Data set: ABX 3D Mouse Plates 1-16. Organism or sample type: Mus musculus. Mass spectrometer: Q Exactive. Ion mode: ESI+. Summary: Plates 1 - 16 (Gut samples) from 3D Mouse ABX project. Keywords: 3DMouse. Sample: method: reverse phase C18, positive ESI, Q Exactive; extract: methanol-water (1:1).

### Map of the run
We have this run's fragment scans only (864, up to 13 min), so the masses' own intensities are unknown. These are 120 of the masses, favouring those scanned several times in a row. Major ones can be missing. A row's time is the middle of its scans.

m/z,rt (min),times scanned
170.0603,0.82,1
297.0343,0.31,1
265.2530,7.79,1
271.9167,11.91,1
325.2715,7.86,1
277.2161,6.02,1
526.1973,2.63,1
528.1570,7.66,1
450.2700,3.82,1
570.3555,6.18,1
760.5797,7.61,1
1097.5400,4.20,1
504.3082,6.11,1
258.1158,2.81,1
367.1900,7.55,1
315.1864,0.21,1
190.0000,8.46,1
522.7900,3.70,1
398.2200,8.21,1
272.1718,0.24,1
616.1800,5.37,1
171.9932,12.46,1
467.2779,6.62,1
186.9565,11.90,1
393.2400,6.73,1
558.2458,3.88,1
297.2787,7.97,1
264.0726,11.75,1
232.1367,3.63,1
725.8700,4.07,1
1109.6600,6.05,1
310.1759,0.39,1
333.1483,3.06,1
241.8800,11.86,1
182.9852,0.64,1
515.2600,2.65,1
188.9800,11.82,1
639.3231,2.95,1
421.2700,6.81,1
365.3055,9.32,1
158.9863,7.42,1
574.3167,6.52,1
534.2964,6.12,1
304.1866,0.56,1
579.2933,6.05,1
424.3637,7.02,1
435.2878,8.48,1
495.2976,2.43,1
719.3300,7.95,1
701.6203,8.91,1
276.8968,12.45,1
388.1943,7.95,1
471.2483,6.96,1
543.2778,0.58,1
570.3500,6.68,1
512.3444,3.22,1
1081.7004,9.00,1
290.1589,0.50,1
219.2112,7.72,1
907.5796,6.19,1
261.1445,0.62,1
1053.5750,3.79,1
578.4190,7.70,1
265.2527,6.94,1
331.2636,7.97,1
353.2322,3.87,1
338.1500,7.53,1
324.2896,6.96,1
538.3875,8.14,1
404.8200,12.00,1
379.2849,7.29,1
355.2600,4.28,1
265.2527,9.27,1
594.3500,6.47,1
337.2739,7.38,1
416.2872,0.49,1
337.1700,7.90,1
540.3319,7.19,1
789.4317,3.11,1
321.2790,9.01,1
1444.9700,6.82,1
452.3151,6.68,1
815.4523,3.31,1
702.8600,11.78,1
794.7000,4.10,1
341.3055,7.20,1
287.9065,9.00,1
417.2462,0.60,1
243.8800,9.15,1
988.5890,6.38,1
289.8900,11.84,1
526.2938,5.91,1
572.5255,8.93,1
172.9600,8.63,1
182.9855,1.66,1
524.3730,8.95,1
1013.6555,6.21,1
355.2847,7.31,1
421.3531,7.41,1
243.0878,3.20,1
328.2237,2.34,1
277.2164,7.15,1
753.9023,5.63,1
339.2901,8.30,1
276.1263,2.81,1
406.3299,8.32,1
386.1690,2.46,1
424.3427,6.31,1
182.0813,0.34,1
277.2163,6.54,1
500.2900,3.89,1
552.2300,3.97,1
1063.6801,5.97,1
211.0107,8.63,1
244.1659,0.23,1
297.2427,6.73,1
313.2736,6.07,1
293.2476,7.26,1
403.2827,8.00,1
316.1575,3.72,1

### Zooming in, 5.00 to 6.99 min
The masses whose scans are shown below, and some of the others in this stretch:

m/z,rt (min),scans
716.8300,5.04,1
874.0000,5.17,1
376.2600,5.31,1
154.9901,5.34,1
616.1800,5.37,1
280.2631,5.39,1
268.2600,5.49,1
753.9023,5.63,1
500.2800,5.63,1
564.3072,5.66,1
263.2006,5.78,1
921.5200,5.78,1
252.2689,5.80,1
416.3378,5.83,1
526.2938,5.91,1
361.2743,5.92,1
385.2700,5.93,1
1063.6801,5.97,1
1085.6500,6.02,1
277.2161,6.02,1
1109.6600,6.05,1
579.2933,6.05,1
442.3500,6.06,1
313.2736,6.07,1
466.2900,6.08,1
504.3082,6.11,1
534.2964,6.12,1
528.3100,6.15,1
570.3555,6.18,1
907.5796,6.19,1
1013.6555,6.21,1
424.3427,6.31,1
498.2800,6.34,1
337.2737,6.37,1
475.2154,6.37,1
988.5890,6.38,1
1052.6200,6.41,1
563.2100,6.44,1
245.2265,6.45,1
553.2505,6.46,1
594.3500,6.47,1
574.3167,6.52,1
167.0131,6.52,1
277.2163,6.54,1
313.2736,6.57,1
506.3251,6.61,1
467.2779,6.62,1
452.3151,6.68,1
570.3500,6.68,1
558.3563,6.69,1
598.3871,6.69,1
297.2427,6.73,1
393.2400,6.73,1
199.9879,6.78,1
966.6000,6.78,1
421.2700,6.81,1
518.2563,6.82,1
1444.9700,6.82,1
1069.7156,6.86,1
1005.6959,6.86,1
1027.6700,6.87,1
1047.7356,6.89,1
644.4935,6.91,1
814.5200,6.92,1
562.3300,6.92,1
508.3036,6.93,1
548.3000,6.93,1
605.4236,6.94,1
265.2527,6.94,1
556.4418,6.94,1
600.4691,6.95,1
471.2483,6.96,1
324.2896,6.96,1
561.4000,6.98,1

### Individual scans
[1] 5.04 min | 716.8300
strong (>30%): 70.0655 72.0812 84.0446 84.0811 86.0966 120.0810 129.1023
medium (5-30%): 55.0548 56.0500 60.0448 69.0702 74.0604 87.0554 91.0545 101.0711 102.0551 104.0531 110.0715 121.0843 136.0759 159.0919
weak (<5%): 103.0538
Low-mass fragments fit 159.0919 C10H11N2+, 136.0759 C8H10NO+, 129.1023 C6H13N2O+, 120.0810 C8H10N+, 110.0715 C5H8N3+, 102.0551 C4H8NO2+, 101.0711 C4H9N2O+, 91.0545 C7H7+, 87.0554 C3H7N2O+, 86.0966 C5H12N+, 84.0811 C5H10N+, 84.0446 C4H6NO+, 74.0604 C3H8NO+, 72.0812 C4H10N+, 70.0655 C4H8N+, 69.0702 C5H9+, 60.0448 C2H6NO+, 56.0500 C3H6N+, 55.0548 C4H7+.

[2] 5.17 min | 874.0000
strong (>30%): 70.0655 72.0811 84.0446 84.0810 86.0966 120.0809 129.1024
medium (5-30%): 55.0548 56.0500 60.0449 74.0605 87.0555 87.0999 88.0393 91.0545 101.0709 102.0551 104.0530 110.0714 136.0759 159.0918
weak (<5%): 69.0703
Low-mass fragments fit 159.0918 C10H11N2+, 136.0759 C8H10NO+, 129.1024 C6H13N2O+, 120.0809 C8H10N+, 110.0714 C5H8N3+, 102.0551 C4H8NO2+, 101.0709 C4H9N2O+, 91.0545 C7H7+, 88.0393 C3H6NO2+, 87.0555 C3H7N2O+, 86.0966 C5H12N+, 84.0810 C5H10N+, 84.0446 C4H6NO+, 74.0605 C3H8NO+, 72.0811 C4H10N+, 70.0655 C4H8N+, 60.0449 C2H6NO+, 56.0500 C3H6N+, 55.0548 C4H7+.

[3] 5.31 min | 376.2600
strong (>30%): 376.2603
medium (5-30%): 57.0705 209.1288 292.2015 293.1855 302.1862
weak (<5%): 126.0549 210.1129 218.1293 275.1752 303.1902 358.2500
Likely CC(C)(C)C(=O)Nc1cc(NC(=O)C(C)(C)C)cc(NC(=O)C(C)(C)C)c1 (C21H33N3O3, [M+H]+). (p = 0.76). Class: Benzene and substituted derivatives.
Peaks: 57.0705: C4H9+ from *C(C)(C)C; 126.0549: C6H8NO2+; 209.1288: C11H17N2O2+; 210.1129: C11H16NO3+; 218.1293: C12H16N3O+; 275.1752: C16H23N2O2+ from *c1cc(NC(=O)C(C)(C)C)cc(NC(=O)C(C)(C)C)c1; 292.2015: C16H26N3O2+ from *Nc1cc(NC(=O)C(C)(C)C)cc(NC(=O)C(C)(C)C)c1; 293.1855: C16H25N2O3+; 302.1862: C17H24N3O2+; 358.2500: C21H32N3O2+; 376.2603: C21H34N3O3+ (precursor)
Possible structures for C21H33N3O3 [M+H]+ (probability): CC(C)(C)C(=O)Nc1cc(NC(=O)C(C)(C)C)cc(NC(=O)C(C)(C)C)c1 (0.76); not listed (0.24)

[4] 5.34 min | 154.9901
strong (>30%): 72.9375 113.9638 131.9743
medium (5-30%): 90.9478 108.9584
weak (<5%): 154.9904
Likely inorganic or metal-containing ion. (p = 0.80)

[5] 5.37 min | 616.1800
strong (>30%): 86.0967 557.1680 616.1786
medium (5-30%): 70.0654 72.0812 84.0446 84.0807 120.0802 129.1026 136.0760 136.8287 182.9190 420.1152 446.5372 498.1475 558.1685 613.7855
Low-mass fragments fit 136.0760 C8H10NO+, 129.1026 C6H13N2O+, 86.0967 C5H12N+, 84.0807 C5H10N+, 84.0446 C4H6NO+, 72.0812 C4H10N+, 70.0654 C4H8N+.

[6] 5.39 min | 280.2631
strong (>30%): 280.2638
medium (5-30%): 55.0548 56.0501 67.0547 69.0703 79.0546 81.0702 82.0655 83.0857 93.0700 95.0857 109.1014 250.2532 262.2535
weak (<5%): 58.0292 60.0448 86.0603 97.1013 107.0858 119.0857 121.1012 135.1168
A weak lead: SPB 18:2;O2, C18H35NO2, [M+H-H2O]+. (p = 0.67).
Peaks: 55.0548: C4H7+; 56.0501: C3H6N+; 58.0292: C2H4NO+; 60.0448: C2H6NO+; 67.0547: C5H7+; 69.0703: C5H9+; 79.0546: C6H7+; 81.0702: C6H9+; 82.0655: C5H8N+; 83.0857: C6H11+; 86.0603: C4H8NO+; 93.0700: C7H9+; 95.0857: C7H11+; 97.1013: C7H13+; 107.0858: C8H11+; 109.1014: C8H13+; 119.0857: C9H11+; 121.1012: C9H13+; 135.1168: C10H15+; 250.2532: C17H32N+; 262.2535: C18H32N+; 280.2638: C18H34NO+ (precursor)

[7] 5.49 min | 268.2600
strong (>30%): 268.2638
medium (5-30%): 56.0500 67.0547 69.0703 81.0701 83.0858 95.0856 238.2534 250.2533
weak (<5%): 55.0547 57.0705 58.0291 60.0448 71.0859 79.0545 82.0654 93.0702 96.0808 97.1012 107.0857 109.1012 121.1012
Low-mass fragments fit 67.0547 C5H7+, 60.0448 C2H6NO+, 58.0291 C2H4NO+, 57.0705 C4H9+, 56.0500 C3H6N+, 55.0547 C4H7+.

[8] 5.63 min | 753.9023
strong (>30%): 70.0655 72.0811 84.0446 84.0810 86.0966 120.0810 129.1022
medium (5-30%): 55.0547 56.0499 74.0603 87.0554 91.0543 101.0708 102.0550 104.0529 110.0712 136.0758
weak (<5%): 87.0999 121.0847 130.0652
Low-mass fragments fit 136.0758 C8H10NO+, 129.1022 C6H13N2O+, 120.0810 C8H10N+, 110.0712 C5H8N3+, 102.0550 C4H8NO2+, 101.0708 C4H9N2O+, 91.0543 C7H7+, 87.0554 C3H7N2O+, 86.0966 C5H12N+, 84.0810 C5H10N+, 84.0446 C4H6NO+, 74.0603 C3H8NO+, 72.0811 C4H10N+, 70.0655 C4H8N+, 56.0499 C3H6N+, 55.0547 C4H7+.

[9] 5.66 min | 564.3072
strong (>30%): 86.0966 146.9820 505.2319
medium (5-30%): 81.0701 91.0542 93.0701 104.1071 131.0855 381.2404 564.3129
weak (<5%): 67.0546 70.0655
Probably LPC 20:5, C28H48NO7P, as [M+Na]+. A better scan would help confirm this. (p = 0.75).
Peaks: 67.0546: C5H7+; 70.0655: C4H8N+; 81.0701: C6H9+; 86.0966: C5H12N+; 91.0542: C7H7+; 93.0701: C7H9+; 104.1071: C5H14NO+; 131.0855: C10H11+; 146.9820: C2H5NaO4P+; 505.2319: C25H39NaO7P+; 564.3129: C28H48NNaO7P+ (precursor)

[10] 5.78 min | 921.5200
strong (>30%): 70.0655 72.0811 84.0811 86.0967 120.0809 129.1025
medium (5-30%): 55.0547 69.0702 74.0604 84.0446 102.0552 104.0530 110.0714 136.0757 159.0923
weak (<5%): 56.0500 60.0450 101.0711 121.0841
Low-mass fragments fit 159.0923 C10H11N2+, 136.0757 C8H10NO+, 129.1025 C6H13N2O+, 120.0809 C8H10N+, 110.0714 C5H8N3+, 102.0552 C4H8NO2+, 86.0967 C5H12N+, 84.0811 C5H10N+, 84.0446 C4H6NO+, 74.0604 C3H8NO+, 72.0811 C4H10N+, 70.0655 C4H8N+, 69.0702 C5H9+, 55.0547 C4H7+.

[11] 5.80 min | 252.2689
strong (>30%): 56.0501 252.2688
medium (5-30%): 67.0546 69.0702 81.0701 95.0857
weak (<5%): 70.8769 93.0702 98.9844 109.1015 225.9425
Ion formula C17H34N+; adduct and structure open. (p = 0.99).
Peaks: 56.0501: C3H6N+; 67.0546: C5H7+; 69.0702: C5H9+; 81.0701: C6H9+; 93.0702: C7H9+; 95.0857: C7H11+; 109.1015: C8H13+; 252.2688: C17H34N+ (precursor)

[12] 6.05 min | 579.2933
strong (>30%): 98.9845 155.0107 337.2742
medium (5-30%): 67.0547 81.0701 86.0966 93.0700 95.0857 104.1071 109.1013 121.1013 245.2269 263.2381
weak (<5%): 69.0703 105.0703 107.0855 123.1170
Best ion formula, uncertain: C27H48O11P+. (p = 0.81). Class: Glycerophospholipids.
Peaks: 67.0547: C5H7+; 69.0703: C5H9+; 81.0701: C6H9+; 93.0700: C7H9+; 95.0857: C7H11+; 98.9845: H4O4P+; 105.0703: C8H9+; 107.0855: C8H11+; 109.1013: C8H13+; 121.1013: C9H13+; 123.1170: C9H15+; 155.0107: C3H8O5P+; 245.2269: C18H29+; 263.2381: C18H31O+; 337.2742: C21H37O3+

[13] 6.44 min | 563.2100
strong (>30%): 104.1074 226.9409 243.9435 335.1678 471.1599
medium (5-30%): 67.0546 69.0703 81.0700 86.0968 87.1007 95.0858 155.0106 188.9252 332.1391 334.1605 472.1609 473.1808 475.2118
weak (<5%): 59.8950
Low-mass fragments fit 104.1074 C5H14NO+, 95.0858 C7H11+, 86.0968 C5H12N+, 81.0700 C6H9+, 69.0703 C5H9+, 67.0546 C5H7+.

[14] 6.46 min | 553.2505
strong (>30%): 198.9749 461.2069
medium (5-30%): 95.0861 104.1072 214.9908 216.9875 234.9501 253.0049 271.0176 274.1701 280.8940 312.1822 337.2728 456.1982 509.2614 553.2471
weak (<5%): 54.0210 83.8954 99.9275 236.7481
Low-mass fragments fit 104.1072 C5H14NO+, 95.0861 C7H11+.

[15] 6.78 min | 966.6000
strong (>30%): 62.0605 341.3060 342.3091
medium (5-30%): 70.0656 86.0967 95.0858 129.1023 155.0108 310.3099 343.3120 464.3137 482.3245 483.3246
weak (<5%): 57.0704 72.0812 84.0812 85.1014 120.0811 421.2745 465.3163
Low-mass fragments fit 129.1023 C6H13N2O+, 95.0858 C7H11+, 86.0967 C5H12N+, 70.0656 C4H8N+, 62.0605 C2H8NO+.

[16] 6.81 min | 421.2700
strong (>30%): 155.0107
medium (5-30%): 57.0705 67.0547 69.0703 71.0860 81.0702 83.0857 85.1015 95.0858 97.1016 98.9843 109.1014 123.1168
Best ion formula, uncertain: C21H42O6P+. (p = 0.74). Class: Glycerophospholipids.
Peaks: 57.0705: C4H9+; 67.0547: C5H7+; 69.0703: C5H9+; 71.0860: C5H11+; 81.0702: C6H9+; 83.0857: C6H11+; 85.1015: C6H13+; 95.0858: C7H11+; 97.1016: C7H13+; 98.9843: H4O4P+; 109.1014: C8H13+; 123.1168: C9H15+; 155.0107: C3H8O5P+
Possible structures for C21H41O6P [M+H]+ (probability): CPA(18:0/0:0), CCCCCCCCCCCCCCCCCC(=O)OCC1COP(=O)(O)O1 (0.41); not listed (0.59)

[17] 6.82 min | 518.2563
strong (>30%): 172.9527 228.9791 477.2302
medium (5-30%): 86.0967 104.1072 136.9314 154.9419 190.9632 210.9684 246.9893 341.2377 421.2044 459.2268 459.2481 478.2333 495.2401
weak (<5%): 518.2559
Low-mass fragments fit 104.1072 C5H14NO+, 86.0967 C5H12N+.

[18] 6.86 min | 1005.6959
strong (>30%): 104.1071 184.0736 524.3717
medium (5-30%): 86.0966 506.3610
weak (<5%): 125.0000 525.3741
Low-mass fragments fit 104.1071 C5H14NO+, 86.0966 C5H12N+.

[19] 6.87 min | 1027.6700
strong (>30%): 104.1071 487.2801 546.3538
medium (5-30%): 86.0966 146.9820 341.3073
Low-mass fragments fit 104.1071 C5H14NO+, 86.0966 C5H12N+.

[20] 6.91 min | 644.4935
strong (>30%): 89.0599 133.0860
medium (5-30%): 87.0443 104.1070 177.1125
Ion C32H70NO11+, likely [M+NH4]+ of C32H66O11; structure open. (p = 0.89). Class: Organooxygen compounds.
Peaks: 87.0443: C4H7O2+; 89.0599: C4H9O2+; 133.0860: C6H13O3+; 177.1125: C8H17O4+
Possible structures for C32H66O11 [M+NH4]+ (probability): CCCCCCCCCCCCOCCOCCOCCOCCOCCOCCOCCOCCOCCOCCO (0.37); CC(C)CC(C)CC(CC(C)C)OCCOCCOCCOCCOCCOCCOCCOCCOCCOCCO (0.06); CCCCCCCCCCC(C)OCCOCCOCCOCCOCCOCCOCCOCCOCCOCCO (in silico) (0.04); not listed (0.53)

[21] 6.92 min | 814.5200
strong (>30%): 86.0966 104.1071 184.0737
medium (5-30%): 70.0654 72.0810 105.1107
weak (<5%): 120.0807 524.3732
Best ion formula, uncertain: C36H82NO14P2+. This ion alone may not settle the call. (p = 0.51).
Peaks: 70.0654: C4H8N+; 72.0810: C4H10N+; 86.0966: C5H12N+; 104.1071: C5H14NO+; 120.0807: C8H10N+; 184.0737: C5H15NO4P+

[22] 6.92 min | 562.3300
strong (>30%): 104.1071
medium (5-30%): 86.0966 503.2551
A weak lead: LPC 18:0, C26H54NO7P, [M+K]+. (p = 0.56).
Peaks: 86.0966: C5H12N+; 104.1071: C5H14NO+; 503.2551: C23H45KO7P+

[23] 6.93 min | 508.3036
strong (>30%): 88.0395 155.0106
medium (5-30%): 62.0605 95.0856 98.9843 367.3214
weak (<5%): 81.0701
Best ion formula, uncertain: C24H47NO8P+. (p = 0.81). Class: Glycerophospholipids.
Peaks: 62.0605: C2H8NO+; 81.0701: C6H9+; 88.0395: C3H6NO2+; 95.0856: C7H11+; 98.9843: H4O4P+; 155.0106: C3H8O5P+; 367.3214: C23H43O3+

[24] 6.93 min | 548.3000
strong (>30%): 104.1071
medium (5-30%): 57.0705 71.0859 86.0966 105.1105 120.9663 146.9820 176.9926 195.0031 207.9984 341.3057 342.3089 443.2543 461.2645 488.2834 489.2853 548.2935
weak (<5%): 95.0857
Low-mass fragments fit 104.1071 C5H14NO+, 86.0966 C5H12N+, 71.0859 C5H11+, 57.0705 C4H9+.

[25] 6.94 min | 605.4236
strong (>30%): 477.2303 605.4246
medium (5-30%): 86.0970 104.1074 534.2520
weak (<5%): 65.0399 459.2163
Best ion formula, uncertain: C35H58N4NaOS+. A better scan would help confirm this.

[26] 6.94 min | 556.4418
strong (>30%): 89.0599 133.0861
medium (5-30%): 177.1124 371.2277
Likely Octaethylene glycol monododecyl ether, CCCCCCCCCCCCOCCOCCOCCOCCOCCOCCOCCOCCO or a close isomer (C28H58O9, [M+NH4]+). (p = 0.74). Class: Organooxygen compounds.
Peaks: 89.0599: C4H9O2+; 133.0861: C6H13O3+; 177.1124: C8H17O4+; 371.2277: C16H35O9+

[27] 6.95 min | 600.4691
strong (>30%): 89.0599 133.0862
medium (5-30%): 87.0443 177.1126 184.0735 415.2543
Likely Polidocanol, CCCCCCCCCCCCOCCOCCOCCOCCOCCOCCOCCOCCOCCO or a close isomer (C30H62O10, [M+NH4]+). (p = 0.84). Class: Organooxygen compounds.
Peaks: 87.0443: C4H7O2+; 89.0599: C4H9O2+; 133.0862: C6H13O3+; 177.1126: C8H17O4+; 415.2543: C18H39O10+

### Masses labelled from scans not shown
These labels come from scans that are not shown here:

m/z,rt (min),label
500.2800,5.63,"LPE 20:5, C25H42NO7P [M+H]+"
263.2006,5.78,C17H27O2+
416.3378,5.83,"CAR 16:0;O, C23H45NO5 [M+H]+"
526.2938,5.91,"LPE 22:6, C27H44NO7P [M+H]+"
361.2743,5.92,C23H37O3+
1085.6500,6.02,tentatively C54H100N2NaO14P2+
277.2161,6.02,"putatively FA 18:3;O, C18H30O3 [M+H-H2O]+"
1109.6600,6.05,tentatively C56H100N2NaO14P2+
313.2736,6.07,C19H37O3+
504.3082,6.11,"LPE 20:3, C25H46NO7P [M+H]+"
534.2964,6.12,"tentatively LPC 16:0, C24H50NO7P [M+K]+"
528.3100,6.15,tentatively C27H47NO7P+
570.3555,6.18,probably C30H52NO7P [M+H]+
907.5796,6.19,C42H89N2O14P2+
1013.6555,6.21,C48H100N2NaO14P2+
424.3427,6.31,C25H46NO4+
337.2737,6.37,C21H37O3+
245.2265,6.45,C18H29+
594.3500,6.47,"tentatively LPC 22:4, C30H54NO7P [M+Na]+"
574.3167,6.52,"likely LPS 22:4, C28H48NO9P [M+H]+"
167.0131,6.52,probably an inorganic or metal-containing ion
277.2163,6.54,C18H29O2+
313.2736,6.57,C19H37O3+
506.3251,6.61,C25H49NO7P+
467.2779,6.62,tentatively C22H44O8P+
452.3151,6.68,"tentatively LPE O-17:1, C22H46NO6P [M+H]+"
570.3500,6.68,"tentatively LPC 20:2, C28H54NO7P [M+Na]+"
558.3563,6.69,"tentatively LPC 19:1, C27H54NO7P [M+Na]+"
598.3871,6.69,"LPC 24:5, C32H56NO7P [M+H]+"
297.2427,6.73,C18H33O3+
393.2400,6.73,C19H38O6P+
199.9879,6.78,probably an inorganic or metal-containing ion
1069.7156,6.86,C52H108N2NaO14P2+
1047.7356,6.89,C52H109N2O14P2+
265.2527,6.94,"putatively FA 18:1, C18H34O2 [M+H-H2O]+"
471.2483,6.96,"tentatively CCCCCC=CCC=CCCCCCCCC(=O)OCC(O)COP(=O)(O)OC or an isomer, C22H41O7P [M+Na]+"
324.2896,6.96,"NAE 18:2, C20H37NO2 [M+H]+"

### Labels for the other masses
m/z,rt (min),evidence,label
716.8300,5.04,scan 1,unknown
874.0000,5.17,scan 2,unknown
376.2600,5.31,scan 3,"likely CC(C)(C)C(=O)Nc1cc(NC(=O)C(C)(C)C)cc(NC(=O)C(C)(C)C)c1, C21H33N3O3 [M+H]+, usually a lab contaminant"
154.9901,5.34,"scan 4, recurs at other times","probably an inorganic or metal-containing ion (perhaps background, or a peak's tail)"
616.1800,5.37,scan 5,unknown
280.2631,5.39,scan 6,"tentatively SPB 18:2;O2, C18H35NO2 [M+H-H2O]+"
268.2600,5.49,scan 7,unknown
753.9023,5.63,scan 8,unknown
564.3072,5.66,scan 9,"likely LPC 20:5, C28H48NO7P [M+Na]+"
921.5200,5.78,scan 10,unknown
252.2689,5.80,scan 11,C17H34N+
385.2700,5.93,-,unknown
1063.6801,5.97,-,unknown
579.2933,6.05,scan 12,tentatively C27H48O11P+
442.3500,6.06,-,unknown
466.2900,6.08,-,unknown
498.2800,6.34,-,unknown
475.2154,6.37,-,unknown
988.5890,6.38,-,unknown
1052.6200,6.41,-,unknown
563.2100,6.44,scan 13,unknown
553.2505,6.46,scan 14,unknown
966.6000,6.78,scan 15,unknown
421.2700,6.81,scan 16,tentatively C21H42O6P+
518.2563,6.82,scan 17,unknown
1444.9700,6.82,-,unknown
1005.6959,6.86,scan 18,unknown
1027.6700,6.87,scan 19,unknown
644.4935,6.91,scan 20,probably C32H66O11 [M+NH4]+
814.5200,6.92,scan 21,tentatively C36H82NO14P2+
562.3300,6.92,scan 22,"tentatively LPC 18:0, C26H54NO7P [M+K]+"
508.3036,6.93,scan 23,tentatively C24H47NO8P+
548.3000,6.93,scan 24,unknown
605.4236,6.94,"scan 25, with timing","tentatively C35H58N4NaOS+, though it may just be [M+Na]+ of the molecule that gives 600.4691 (likely Polidocanol or an isomer), usually a lab contaminant"
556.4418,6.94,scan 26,"likely Octaethylene glycol monododecyl ether or an isomer, C28H58O9 [M+NH4]+, usually a lab contaminant"
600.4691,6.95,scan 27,"likely Polidocanol or an isomer, C30H62O10 [M+NH4]+, usually a lab contaminant"
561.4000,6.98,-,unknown